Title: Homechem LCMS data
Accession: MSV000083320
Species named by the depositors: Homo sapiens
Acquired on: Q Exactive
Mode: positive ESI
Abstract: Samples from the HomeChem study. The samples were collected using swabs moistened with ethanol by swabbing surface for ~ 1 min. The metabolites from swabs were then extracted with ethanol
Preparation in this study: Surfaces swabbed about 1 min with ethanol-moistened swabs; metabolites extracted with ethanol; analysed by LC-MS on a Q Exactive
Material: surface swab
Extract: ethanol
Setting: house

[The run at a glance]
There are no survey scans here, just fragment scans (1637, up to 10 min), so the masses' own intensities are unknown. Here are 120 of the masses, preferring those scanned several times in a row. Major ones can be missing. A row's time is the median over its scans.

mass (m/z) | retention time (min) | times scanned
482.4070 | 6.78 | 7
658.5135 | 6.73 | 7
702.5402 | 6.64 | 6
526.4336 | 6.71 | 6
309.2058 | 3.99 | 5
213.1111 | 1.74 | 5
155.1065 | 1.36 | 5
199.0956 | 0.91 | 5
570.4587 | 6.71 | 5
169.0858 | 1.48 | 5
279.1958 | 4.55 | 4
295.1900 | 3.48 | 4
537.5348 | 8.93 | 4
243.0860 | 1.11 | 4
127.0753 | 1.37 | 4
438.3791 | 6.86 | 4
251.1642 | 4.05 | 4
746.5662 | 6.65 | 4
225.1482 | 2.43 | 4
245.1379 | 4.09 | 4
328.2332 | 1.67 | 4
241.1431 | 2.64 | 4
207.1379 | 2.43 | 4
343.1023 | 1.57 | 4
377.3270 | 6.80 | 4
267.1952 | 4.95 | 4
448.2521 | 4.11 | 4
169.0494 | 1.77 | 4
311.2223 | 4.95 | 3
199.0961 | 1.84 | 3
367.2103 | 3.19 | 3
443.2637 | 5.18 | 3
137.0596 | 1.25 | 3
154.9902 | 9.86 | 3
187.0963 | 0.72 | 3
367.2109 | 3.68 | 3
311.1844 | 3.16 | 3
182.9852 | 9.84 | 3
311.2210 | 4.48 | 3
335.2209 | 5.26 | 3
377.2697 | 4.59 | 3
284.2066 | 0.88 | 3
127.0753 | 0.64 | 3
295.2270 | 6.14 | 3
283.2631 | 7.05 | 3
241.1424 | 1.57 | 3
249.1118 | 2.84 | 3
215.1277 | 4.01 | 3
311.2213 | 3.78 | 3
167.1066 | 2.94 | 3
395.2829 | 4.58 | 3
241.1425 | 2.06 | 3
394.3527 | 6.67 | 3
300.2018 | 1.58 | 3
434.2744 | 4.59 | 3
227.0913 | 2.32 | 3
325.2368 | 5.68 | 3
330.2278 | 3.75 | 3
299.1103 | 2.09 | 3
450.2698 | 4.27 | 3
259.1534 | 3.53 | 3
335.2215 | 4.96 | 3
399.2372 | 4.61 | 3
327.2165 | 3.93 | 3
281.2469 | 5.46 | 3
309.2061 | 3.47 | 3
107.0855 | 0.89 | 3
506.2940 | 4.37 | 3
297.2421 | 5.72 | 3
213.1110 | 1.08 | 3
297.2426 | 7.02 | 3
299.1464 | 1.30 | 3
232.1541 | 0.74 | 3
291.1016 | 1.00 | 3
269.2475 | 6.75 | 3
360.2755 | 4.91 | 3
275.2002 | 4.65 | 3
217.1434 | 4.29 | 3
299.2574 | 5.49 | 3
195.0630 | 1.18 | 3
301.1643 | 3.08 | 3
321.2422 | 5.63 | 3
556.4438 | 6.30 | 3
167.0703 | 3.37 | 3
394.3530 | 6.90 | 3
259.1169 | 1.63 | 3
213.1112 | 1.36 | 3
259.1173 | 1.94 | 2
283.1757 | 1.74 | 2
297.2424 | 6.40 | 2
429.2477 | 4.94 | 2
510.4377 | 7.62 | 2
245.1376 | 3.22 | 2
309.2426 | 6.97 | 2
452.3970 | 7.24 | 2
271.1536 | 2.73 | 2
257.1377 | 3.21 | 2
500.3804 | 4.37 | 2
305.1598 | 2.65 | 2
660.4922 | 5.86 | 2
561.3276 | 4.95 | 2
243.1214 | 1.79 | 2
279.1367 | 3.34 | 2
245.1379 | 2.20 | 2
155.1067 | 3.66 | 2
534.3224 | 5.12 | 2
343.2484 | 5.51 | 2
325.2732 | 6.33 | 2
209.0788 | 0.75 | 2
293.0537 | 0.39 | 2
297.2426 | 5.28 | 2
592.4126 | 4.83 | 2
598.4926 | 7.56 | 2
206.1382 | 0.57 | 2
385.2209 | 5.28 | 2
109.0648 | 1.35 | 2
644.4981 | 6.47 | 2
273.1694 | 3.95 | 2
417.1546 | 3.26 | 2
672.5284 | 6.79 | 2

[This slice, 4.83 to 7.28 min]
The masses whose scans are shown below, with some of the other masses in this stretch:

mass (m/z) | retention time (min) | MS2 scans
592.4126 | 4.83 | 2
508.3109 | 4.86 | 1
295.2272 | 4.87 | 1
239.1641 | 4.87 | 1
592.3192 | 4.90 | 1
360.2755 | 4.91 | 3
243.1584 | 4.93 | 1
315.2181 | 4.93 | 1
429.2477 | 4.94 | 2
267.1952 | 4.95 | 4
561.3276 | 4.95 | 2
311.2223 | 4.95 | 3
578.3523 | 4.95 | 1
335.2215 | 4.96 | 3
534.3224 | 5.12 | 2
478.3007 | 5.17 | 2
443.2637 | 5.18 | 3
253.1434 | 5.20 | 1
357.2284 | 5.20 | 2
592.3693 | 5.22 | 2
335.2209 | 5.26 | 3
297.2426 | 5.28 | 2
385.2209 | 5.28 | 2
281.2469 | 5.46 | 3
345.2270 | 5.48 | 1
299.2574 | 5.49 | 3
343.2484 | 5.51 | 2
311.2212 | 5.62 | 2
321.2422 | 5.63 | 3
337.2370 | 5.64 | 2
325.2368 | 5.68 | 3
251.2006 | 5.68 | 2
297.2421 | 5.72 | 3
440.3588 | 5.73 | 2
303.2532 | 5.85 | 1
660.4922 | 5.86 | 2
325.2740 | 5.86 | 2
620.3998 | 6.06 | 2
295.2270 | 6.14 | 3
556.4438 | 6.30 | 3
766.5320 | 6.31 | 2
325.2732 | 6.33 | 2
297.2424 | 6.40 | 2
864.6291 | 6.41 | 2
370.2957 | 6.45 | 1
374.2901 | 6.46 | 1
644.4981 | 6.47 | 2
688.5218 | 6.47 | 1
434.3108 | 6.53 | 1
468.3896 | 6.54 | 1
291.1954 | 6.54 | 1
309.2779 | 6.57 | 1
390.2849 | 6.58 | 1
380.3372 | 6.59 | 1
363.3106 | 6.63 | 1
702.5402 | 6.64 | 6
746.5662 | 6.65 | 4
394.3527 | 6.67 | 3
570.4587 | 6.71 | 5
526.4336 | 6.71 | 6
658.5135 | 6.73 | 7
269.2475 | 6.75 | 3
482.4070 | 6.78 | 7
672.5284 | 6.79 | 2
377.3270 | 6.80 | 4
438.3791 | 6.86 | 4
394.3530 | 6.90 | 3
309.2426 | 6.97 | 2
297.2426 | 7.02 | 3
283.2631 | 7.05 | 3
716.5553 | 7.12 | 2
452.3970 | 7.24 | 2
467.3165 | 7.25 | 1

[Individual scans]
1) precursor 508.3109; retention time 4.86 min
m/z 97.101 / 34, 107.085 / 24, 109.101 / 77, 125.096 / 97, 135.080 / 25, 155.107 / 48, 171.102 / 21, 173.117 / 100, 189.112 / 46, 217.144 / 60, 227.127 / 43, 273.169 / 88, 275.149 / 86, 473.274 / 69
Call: Likely formula C24H42O10 ([M+NH4]+, ion C24H46NO10+). Estimated probability 0.86.
Fragment ions:
  97.101 C7H13+
  107.085 C8H11+
  109.101 C8H13+
  155.107 C9H15O2+
  171.102 C9H15O3+
  173.117 C9H17O3+
  189.112 C9H17O4+
  217.144 C11H21O4+
  227.127 C12H19O4+
  273.169 C14H25O5+
  275.149 C13H23O6+
  473.274 C24H41O9+ loss of H2O + NH3

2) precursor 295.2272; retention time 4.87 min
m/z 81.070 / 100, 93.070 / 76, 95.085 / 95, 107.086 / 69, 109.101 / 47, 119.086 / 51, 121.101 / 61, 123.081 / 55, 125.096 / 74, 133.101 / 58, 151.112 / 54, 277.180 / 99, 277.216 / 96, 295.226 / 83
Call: Likely formula C18H30O3 ([M+H]+, ion C18H31O3+). Estimated probability 0.85.
Fragment ions:
  81.070 C6H9+
  93.070 C7H9+
  95.085 C7H11+
  107.086 C8H11+
  109.101 C8H13+
  119.086 C9H11+
  133.101 C10H13+
  151.112 C10H15O+
  277.216 C18H29O2+ loss of H2O
  295.226 precursor

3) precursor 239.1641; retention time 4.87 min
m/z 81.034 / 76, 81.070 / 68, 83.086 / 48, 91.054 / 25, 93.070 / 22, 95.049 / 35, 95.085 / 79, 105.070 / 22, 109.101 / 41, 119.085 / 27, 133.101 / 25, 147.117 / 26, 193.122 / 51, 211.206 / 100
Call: Likely formula C14H22O3 ([M+H]+, ion C14H23O3+). Estimated probability 0.96.
Fragment ions:
  81.034 C5H5O+
  81.070 C6H9+
  83.086 C6H11+
  91.054 C7H7+
  93.070 C7H9+
  95.049 C6H7O+
  95.085 C7H11+
  105.070 C8H9+
  109.101 C8H13+
  119.085 C9H11+
  133.101 C10H13+
  147.117 C11H15+ loss of C3H8O3
  193.122 C12H17O2+ loss of C2H6O
Ranked candidates for C14H22O3 [M+H]+:
  CCOC(=O)CCCCCCCc1ccco1 (in silico) 13%
  ethyl 7-(2-oxocyclopent-3-en-1-yl)heptanoate, CCOC(=O)CCCCCCC1CC=CC1=O 3%
  not listed 84%

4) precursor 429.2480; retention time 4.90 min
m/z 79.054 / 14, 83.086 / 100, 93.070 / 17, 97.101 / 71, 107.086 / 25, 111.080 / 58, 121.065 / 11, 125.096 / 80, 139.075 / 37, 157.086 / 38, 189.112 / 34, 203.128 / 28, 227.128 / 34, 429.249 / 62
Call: Ion formula probably C22H37O8+. Estimated probability 0.80.
Fragment ions:
  79.054 C6H7+
  83.086 C6H11+
  93.070 C7H9+
  97.101 C7H13+
  107.086 C8H11+
  111.080 C7H11O+
  121.065 C8H9O+
  139.075 C8H11O2+
  157.086 C8H13O3+
  189.112 C9H17O4+
  203.128 C10H19O4+
  227.128 C12H19O4+
  429.249 precursor

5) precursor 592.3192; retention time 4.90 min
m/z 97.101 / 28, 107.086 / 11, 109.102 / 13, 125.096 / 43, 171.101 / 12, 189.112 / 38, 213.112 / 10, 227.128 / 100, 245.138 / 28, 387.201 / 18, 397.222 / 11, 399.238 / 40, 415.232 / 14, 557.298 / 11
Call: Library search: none. No formula scored well. Low-mass fragments fit 109.102 C8H13+, 107.086 C8H11+, 97.101 C7H13+.

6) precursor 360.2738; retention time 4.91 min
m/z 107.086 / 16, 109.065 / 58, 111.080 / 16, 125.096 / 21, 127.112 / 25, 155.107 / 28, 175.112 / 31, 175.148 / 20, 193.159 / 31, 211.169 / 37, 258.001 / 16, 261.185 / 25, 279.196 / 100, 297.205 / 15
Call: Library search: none. Formula candidates: C19H38NO5+ 0.83. Assuming C19H38NO5+: fragment formulas: 297.205 C17H29O4+, 279.196 C17H27O3+, 261.185 C17H25O2+, 211.169 C13H23O2+, 193.159 C13H21O+, 175.148 C13H19+, 175.112 C12H15O+, 155.107 C9H15O2+, 127.112 C8H15O+, 111.080 C7H11O+, 109.065 C7H9O+, 107.086 C8H11+.

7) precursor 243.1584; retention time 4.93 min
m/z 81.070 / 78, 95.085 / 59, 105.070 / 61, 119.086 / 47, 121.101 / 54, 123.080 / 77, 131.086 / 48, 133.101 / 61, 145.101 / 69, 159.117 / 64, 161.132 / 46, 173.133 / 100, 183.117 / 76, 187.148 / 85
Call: Ion formula probably C13H23O4+. Estimated probability 0.59.
Fragment ions:
  81.070 C6H9+
  95.085 C7H11+
  105.070 C8H9+
  119.086 C9H11+
  131.086 C10H11+
  133.101 C10H13+
  145.101 C11H13+
  159.117 C12H15+
  161.132 C12H17+

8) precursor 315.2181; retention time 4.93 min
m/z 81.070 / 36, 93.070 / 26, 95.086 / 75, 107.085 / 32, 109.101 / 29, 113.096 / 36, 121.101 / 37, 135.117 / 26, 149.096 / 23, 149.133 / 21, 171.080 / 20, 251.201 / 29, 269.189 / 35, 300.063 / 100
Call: Likely formula C17H30O5 ([M+H]+, ion C17H31O5+). Estimated probability 0.81.
Fragment ions:
  81.070 C6H9+
  93.070 C7H9+
  95.086 C7H11+
  107.085 C8H11+
  109.101 C8H13+
  113.096 C7H13O+
  135.117 C10H15+
  149.096 C10H13O+
  149.133 C11H17+
  171.080 C12H11O+
  251.201 C16H27O2+ loss of CH2O2 + H2O

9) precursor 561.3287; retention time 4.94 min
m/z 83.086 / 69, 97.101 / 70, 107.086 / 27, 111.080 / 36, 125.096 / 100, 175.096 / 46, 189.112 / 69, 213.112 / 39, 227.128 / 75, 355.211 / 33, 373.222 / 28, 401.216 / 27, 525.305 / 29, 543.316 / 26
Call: Ion formula probably C28H49O11+.
Fragment ions:
  83.086 C6H11+
  97.101 C7H13+
  107.086 C8H11+
  111.080 C7H11O+
  175.096 C8H15O4+
  189.112 C9H17O4+
  213.112 C11H17O4+
  227.128 C12H19O4+
  355.211 C19H31O6+
  373.222 C19H33O7+
  401.216 C20H33O8+
  525.305 C28H45O9+ loss of 2 H2O
  543.316 C28H47O10+ loss of H2O

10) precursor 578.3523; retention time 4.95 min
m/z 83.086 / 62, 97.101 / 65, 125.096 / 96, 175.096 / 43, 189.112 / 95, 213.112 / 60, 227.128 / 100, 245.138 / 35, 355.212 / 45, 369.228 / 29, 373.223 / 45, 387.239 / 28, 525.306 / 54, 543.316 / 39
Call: Ion formula probably C28H52NO11+.
Fragment ions:
  83.086 C6H11+
  97.101 C7H13+
  175.096 C8H15O4+
  189.112 C9H17O4+
  213.112 C11H17O4+
  227.128 C12H19O4+
  245.138 C12H21O5+
  355.212 C19H31O6+
  369.228 C20H33O6+
  373.223 C19H33O7+
  387.239 C20H35O7+
  525.306 C28H45O9+ loss of 2 H2O + NH3
  543.316 C28H47O10+ loss of H2O + NH3

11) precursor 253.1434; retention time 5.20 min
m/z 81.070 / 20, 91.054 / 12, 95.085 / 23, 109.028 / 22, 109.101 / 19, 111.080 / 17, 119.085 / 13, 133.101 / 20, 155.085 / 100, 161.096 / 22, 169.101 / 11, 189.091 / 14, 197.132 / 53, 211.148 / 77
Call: Ion formula probably C14H21O4+. Estimated probability 0.89.
Fragment ions:
  81.070 C6H9+
  91.054 C7H7+
  95.085 C7H11+
  109.028 C6H5O2+
  109.101 C8H13+
  111.080 C7H11O+
  119.085 C9H11+
  133.101 C10H13+
  155.085 C12H11+
  161.096 C11H13O+ loss of C3H8O3
  169.101 C13H13+
  189.091 C12H13O2+

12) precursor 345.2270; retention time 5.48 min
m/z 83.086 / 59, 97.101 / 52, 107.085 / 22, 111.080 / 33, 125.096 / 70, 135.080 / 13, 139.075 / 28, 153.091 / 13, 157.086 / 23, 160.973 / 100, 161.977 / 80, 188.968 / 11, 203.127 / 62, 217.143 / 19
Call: Ion formula probably C18H33O6+. Estimated probability 0.59.
Fragment ions:
  83.086 C6H11+
  97.101 C7H13+
  107.085 C8H11+
  111.080 C7H11O+
  139.075 C8H11O2+
  153.091 C9H13O2+
  157.086 C8H13O3+
  203.127 C10H19O4+
  217.143 C11H21O4+
Ranked candidates for C18H32O6 [M+H]+:
  8-O-(8-methoxy-8-oxooctyl) 1-O-methyl octanedioate, COC(=O)CCCCCCCOC(=O)CCCCCCC(=O)OC 14%
  8-O-(2-butoxy-2-oxoethyl) 1-O-butyl octanedioate, CCCCOC(=O)CCCCCCC(=O)OCC(=O)OCCCC 4%
  not listed 82%

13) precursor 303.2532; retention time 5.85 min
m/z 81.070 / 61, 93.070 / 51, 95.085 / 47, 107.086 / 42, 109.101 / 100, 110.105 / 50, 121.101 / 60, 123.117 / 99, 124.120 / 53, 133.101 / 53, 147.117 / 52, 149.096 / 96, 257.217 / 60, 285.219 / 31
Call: Ion formula probably C17H35O4+. Estimated probability 0.57.
Fragment ions:
  81.070 C6H9+
  93.070 C7H9+
  95.085 C7H11+
  107.086 C8H11+
  109.101 C8H13+
  123.117 C9H15+
  133.101 C10H13+
  147.117 C11H15+
  149.096 C10H13O+

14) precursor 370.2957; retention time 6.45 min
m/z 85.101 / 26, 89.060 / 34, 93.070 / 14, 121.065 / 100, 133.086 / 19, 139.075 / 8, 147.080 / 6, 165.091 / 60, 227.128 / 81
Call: Likely formula C21H36O4 ([M+NH4]+, ion C21H40NO4+). Estimated probability 0.99. Likely class: Phenol ethers.
Fragment ions:
  85.101 C6H13+
  93.070 C7H9+
  121.065 C8H9O+
  139.075 C8H11O2+
  147.080 C10H11O+
  165.091 C10H13O2+
  227.128 C12H19O4+
Ranked candidates for C21H36O4 [M+NH4]+:
  CCCCCCC(C)(C)c1ccc(OCCOCCOCCO)cc1 29%
  not listed 71%

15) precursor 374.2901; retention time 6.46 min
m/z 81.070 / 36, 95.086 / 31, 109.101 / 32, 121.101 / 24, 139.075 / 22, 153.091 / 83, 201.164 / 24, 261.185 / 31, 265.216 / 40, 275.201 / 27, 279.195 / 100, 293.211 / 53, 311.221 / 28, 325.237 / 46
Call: Likely formula C20H36O5 ([M+NH4]+, ion C20H40NO5+). Estimated probability 0.99.
Fragment ions:
  81.070 C6H9+
  95.086 C7H11+
  109.101 C8H13+
  139.075 C8H11O2+
  153.091 C9H13O2+
  201.164 C15H21+
  261.185 C17H25O2+
  265.216 C17H29O2+
  275.201 C18H27O2+
  279.195 C17H27O3+
  293.211 C18H29O3+
  311.221 C18H31O4+
  325.237 C19H33O4+

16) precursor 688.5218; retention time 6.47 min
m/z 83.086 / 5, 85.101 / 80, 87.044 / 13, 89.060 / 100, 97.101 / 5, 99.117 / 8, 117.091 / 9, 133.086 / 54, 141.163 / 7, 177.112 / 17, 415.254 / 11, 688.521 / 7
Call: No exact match. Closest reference: Polidocanol, CCCCCCCCCCCCOCCOCCOCCOCCOCCOCCOCCOCCOCCO ([M+NH4]+ 600.4681), shifted by +88.0524 (+C4H8O2). Ion C34H74NO12+, neutral C34H70O12. The formula is firmer than the structure.
Fragment ions:
  83.086 C6H11+
  85.101 C6H13+
  87.044 C4H7O2+
  89.060 C4H9O2+
  97.101 C7H13+
  99.117 C7H15+
  117.091 C6H13O2+
  133.086 C6H13O3+
  177.112 C8H17O4+
  415.254 C18H39O10+
  688.521 precursor

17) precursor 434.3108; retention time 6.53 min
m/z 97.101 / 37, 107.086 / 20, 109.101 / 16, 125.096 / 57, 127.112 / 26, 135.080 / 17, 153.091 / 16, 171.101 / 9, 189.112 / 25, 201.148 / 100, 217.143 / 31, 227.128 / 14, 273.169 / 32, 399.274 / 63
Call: Likely formula C22H40O7 ([M+NH4]+, ion C22H44NO7+). Estimated probability 1.00.
Fragment ions:
  97.101 C7H13+
  107.086 C8H11+
  109.101 C8H13+
  127.112 C8H15O+
  153.091 C9H13O2+
  171.101 C9H15O3+
  189.112 C9H17O4+
  201.148 C11H21O3+
  217.143 C11H21O4+
  227.128 C12H19O4+
  273.169 C14H25O5+
  399.274 C22H39O6+ loss of H2O + NH3
Ranked candidates for C22H40O7 [M+NH4]+:
  CCCCCCCC(=O)OCC(CO)OC(=O)CCCCCCCC(=O)OCC (in silico) 5%
  CCCCCCCC(=O)OCC(O)COC(=O)CCCCCCCC(=O)OCC (in silico) 5%
  CCCCCCCC(=O)OC(CO)COC(=O)CCCCCCCC(=O)OCC (in silico) 4%
  not listed 86%

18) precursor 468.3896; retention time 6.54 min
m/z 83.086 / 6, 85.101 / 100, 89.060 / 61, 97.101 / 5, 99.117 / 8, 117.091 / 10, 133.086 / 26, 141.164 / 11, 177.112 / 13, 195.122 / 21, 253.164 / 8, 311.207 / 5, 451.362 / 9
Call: Likely formula C24H50O7 ([M+NH4]+, ion C24H54NO7+). Estimated probability 0.99.
Fragment ions:
  83.086 C6H11+
  85.101 C6H13+
  97.101 C7H13+
  99.117 C7H15+
  117.091 C6H13O2+
  141.164 C10H21+
  195.122 C8H19O5+
  253.164 C11H25O6+
  311.207 C14H31O7+
  451.362 C24H51O7+ loss of NH3
Ranked candidates for C24H50O7 [M+NH4]+:
  CCCCCCCCCCOCC(C)OCC(C)OCCOCCOCCOCCO (in silico) 15%
  not listed 85%

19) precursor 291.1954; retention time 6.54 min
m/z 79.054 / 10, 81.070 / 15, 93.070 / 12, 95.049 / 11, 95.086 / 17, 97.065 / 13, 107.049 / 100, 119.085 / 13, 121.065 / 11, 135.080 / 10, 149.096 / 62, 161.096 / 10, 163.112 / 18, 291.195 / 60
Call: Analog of FA 18:4; mass difference +13.9793, +O -H2. Formula C18H26O3, [M+H]+. Suggests CH2 oxidized to a carbonyl. Treat the relationship as a lead only.
Fragment ions:
  79.054 C6H7+
  81.070 C6H9+
  93.070 C7H9+
  95.049 C6H7O+
  95.086 C7H11+
  97.065 C6H9O+
  107.049 C7H7O+
  119.085 C9H11+
  121.065 C8H9O+
  149.096 C10H13O+
  161.096 C11H13O+
  163.112 C11H15O+
  291.195 precursor

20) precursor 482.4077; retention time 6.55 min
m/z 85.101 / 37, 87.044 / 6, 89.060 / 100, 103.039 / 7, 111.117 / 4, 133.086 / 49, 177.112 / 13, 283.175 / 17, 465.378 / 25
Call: Likely formula C25H52O7 ([M+NH4]+, ion C25H56NO7+). Estimated probability 0.99.
Fragment ions:
  85.101 C6H13+
  87.044 C4H7O2+
  103.039 C4H7O3+
  111.117 C8H15+
  283.175 C12H27O7+
  465.378 C25H53O7+ loss of NH3

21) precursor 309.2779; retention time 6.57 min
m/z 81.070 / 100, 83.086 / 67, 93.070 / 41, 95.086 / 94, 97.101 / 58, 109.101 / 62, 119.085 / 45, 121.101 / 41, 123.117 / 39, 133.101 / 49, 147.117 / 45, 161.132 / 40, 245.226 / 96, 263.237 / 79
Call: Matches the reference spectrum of FA 18:2 ethyl ester: C20H36O2, ion [M+H]+. The chain is known only by its carbons and double bonds.
Fragment ions:
  81.070 C6H9+
  83.086 C6H11+
  93.070 C7H9+
  95.086 C7H11+
  97.101 C7H13+
  109.101 C8H13+
  119.085 C9H11+
  123.117 C9H15+
  133.101 C10H13+
  147.117 C11H15+
  161.132 C12H17+
  245.226 C18H29+
  263.237 C18H31O+ loss of C2H6O

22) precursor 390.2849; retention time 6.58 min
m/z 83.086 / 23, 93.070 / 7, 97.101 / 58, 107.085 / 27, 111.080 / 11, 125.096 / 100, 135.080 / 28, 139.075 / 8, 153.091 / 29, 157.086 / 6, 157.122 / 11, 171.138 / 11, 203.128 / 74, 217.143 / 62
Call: Likely formula C20H36O6 ([M+NH4]+, ion C20H40NO6+). Estimated probability 0.95.
Fragment ions:
  83.086 C6H11+
  93.070 C7H9+
  97.101 C7H13+
  107.085 C8H11+
  111.080 C7H11O+
  139.075 C8H11O2+
  153.091 C9H13O2+
  157.086 C8H13O3+
  157.122 C9H17O2+
  171.138 C10H19O2+
  203.128 C10H19O4+
  217.143 C11H21O4+

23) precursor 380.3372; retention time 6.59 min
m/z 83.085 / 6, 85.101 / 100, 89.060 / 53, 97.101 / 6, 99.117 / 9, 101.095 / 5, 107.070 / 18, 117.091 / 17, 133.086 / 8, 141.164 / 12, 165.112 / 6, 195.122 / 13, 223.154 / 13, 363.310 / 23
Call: Likely formula C20H42O5 ([M+NH4]+, ion C20H46NO5+). Estimated probability 0.98.
Fragment ions:
  83.085 C6H11+
  85.101 C6H13+
  97.101 C7H13+
  99.117 C7H15+
  101.095 C6H13O+
  107.070 C4H11O3+
  117.091 C6H13O2+
  141.164 C10H21+
  165.112 C7H17O4+
  195.122 C8H19O5+
  223.154 C10H23O5+
  363.310 C20H43O5+ loss of NH3

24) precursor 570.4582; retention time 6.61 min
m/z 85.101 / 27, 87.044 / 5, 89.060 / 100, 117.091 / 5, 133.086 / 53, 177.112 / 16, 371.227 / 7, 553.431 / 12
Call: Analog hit: Polidocanol | CCCCCCCCCCCCOCCOCCOCCOCCOCCOCCOCCOCCOCCO | [M+NH4]+ | delta -30.0106 | -CH2O. That gives C29H60O9 ([M+NH4]+). The link is tentative.
Fragment ions:
  85.101 C6H13+
  87.044 C4H7O2+
  89.060 C4H9O2+
  117.091 C6H13O2+
  133.086 C6H13O3+
  177.112 C8H17O4+
  371.227 C16H35O9+
  553.431 C29H61O9+ loss of NH3

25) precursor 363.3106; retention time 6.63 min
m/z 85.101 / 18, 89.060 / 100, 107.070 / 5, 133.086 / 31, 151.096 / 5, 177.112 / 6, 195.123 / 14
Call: Comes out with scan 23, and the two masses fit one molecule, C20H42O5, as [M+NH4]+ there and [M+H]+ here. So this ion is probably C20H43O5+.
Fragment ions:
  85.101 C6H13+
  107.070 C4H11O3+
  151.096 C6H15O4+
  195.123 C8H19O5+

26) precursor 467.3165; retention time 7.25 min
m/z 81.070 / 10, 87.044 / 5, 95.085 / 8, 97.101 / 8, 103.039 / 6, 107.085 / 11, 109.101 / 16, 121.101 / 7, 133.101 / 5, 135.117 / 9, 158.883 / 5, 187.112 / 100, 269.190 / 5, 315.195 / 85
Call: Likely formula C30H42O4 ([M+H]+, ion C30H43O4+). Estimated probability 0.75.
Fragment ions:
  81.070 C6H9+
  87.044 C4H7O2+
  95.085 C7H11+
  97.101 C7H13+
  103.039 C4H7O3+
  107.085 C8H11+
  109.101 C8H13+
  133.101 C10H13+
  135.117 C10H15+
  187.112 C13H15O+
  269.190 C19H25O+
  315.195 C20H27O3+

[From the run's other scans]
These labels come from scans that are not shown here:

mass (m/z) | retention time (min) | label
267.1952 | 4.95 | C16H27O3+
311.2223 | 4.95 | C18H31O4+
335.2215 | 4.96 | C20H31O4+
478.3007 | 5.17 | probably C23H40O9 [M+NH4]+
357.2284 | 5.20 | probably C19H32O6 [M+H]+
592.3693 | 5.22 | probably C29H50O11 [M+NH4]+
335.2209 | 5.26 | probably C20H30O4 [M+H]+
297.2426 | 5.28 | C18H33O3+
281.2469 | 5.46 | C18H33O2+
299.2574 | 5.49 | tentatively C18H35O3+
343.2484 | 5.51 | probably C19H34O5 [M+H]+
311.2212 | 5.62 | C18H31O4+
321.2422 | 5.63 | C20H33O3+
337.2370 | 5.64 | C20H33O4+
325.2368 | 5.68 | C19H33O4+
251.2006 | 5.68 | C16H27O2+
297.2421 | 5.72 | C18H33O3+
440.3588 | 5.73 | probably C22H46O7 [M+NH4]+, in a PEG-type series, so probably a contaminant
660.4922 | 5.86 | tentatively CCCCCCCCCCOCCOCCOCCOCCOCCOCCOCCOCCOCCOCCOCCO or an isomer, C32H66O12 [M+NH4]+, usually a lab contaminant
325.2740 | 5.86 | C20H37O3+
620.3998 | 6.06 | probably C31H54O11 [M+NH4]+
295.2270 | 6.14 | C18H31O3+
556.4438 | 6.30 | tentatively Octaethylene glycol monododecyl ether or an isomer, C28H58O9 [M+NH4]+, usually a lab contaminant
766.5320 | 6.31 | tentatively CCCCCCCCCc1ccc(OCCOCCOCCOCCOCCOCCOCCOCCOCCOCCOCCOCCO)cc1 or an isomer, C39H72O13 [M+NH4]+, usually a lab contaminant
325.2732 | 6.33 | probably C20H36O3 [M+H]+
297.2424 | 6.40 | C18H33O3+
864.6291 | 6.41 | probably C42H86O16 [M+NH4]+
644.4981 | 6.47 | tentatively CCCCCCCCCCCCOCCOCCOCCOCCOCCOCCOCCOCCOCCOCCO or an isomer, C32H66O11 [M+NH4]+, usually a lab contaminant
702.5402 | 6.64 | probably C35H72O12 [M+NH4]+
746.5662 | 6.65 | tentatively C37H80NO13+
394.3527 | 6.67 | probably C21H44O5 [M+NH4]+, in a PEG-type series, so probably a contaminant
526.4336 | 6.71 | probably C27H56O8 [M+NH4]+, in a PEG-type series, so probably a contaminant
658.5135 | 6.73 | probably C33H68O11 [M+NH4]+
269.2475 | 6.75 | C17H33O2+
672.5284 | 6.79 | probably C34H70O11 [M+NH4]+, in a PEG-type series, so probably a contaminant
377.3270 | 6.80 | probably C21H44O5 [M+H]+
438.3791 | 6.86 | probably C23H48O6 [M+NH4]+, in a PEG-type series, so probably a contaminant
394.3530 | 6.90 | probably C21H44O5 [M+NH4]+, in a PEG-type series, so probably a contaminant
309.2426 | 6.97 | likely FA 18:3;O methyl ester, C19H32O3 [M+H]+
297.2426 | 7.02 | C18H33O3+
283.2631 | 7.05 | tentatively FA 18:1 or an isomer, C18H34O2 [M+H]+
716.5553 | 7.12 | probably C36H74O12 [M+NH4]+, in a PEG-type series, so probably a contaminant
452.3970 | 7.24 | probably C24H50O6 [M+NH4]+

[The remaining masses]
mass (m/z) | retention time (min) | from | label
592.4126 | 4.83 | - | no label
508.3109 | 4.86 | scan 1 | probably C24H42O10 [M+NH4]+
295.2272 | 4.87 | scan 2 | probably C18H30O3 [M+H]+
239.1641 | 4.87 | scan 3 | probably C14H22O3 [M+H]+
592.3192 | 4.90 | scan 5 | no label
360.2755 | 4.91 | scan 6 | no label
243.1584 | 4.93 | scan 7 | tentatively C13H23O4+
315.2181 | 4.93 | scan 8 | probably C17H30O5 [M+H]+
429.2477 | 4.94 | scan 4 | tentatively C22H37O8+
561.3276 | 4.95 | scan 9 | tentatively C28H49O11+
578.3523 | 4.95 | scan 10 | tentatively C28H52NO11+
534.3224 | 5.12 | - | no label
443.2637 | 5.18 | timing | probably [M+H-H2O]+ of the molecule that gives 478.3007 (C23H40O9)
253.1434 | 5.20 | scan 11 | tentatively C14H21O4+
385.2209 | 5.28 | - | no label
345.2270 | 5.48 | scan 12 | tentatively C18H33O6+
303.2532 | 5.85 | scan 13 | tentatively C17H35O4+
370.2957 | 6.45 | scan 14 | probably C21H36O4 [M+NH4]+, in a PEG-type series, so probably a contaminant
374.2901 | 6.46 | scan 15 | probably C20H36O5 [M+NH4]+
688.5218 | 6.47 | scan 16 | probably C34H70O12 [M+NH4]+
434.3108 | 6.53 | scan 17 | probably C22H40O7 [M+NH4]+
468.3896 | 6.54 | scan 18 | probably C24H50O7 [M+NH4]+, in a PEG-type series, so probably a contaminant
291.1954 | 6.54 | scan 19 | probably C18H26O3 [M+H]+
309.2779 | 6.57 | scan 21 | putatively FA 18:2 ethyl ester, C20H36O2 [M+H]+
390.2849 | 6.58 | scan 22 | probably C20H36O6 [M+NH4]+
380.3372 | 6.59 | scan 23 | probably C20H42O5 [M+NH4]+, in a PEG-type series, so probably a contaminant
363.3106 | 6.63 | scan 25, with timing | probably [M+H]+ of the molecule that gives 380.3372 (C20H42O5), in a PEG-type series, so probably a contaminant
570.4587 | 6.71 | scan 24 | probably C29H60O9 [M+NH4]+, in a PEG-type series, so probably a contaminant
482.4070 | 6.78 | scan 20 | probably C25H52O7 [M+NH4]+, in a PEG-type series, so probably a contaminant
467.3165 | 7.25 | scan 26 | probably C30H42O4 [M+H]+

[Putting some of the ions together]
- At 5.17 min, 2 masses probably come from one molecule, C23H40O9: 478.3007 [M+NH4]+ and 443.2637 [M+H-H2O]+.
- At 6.59 min, 2 masses probably come from one molecule, C20H42O5, in a PEG-type series, so probably a contaminant: 380.3372 [M+NH4]+ and 363.3106 [M+H]+.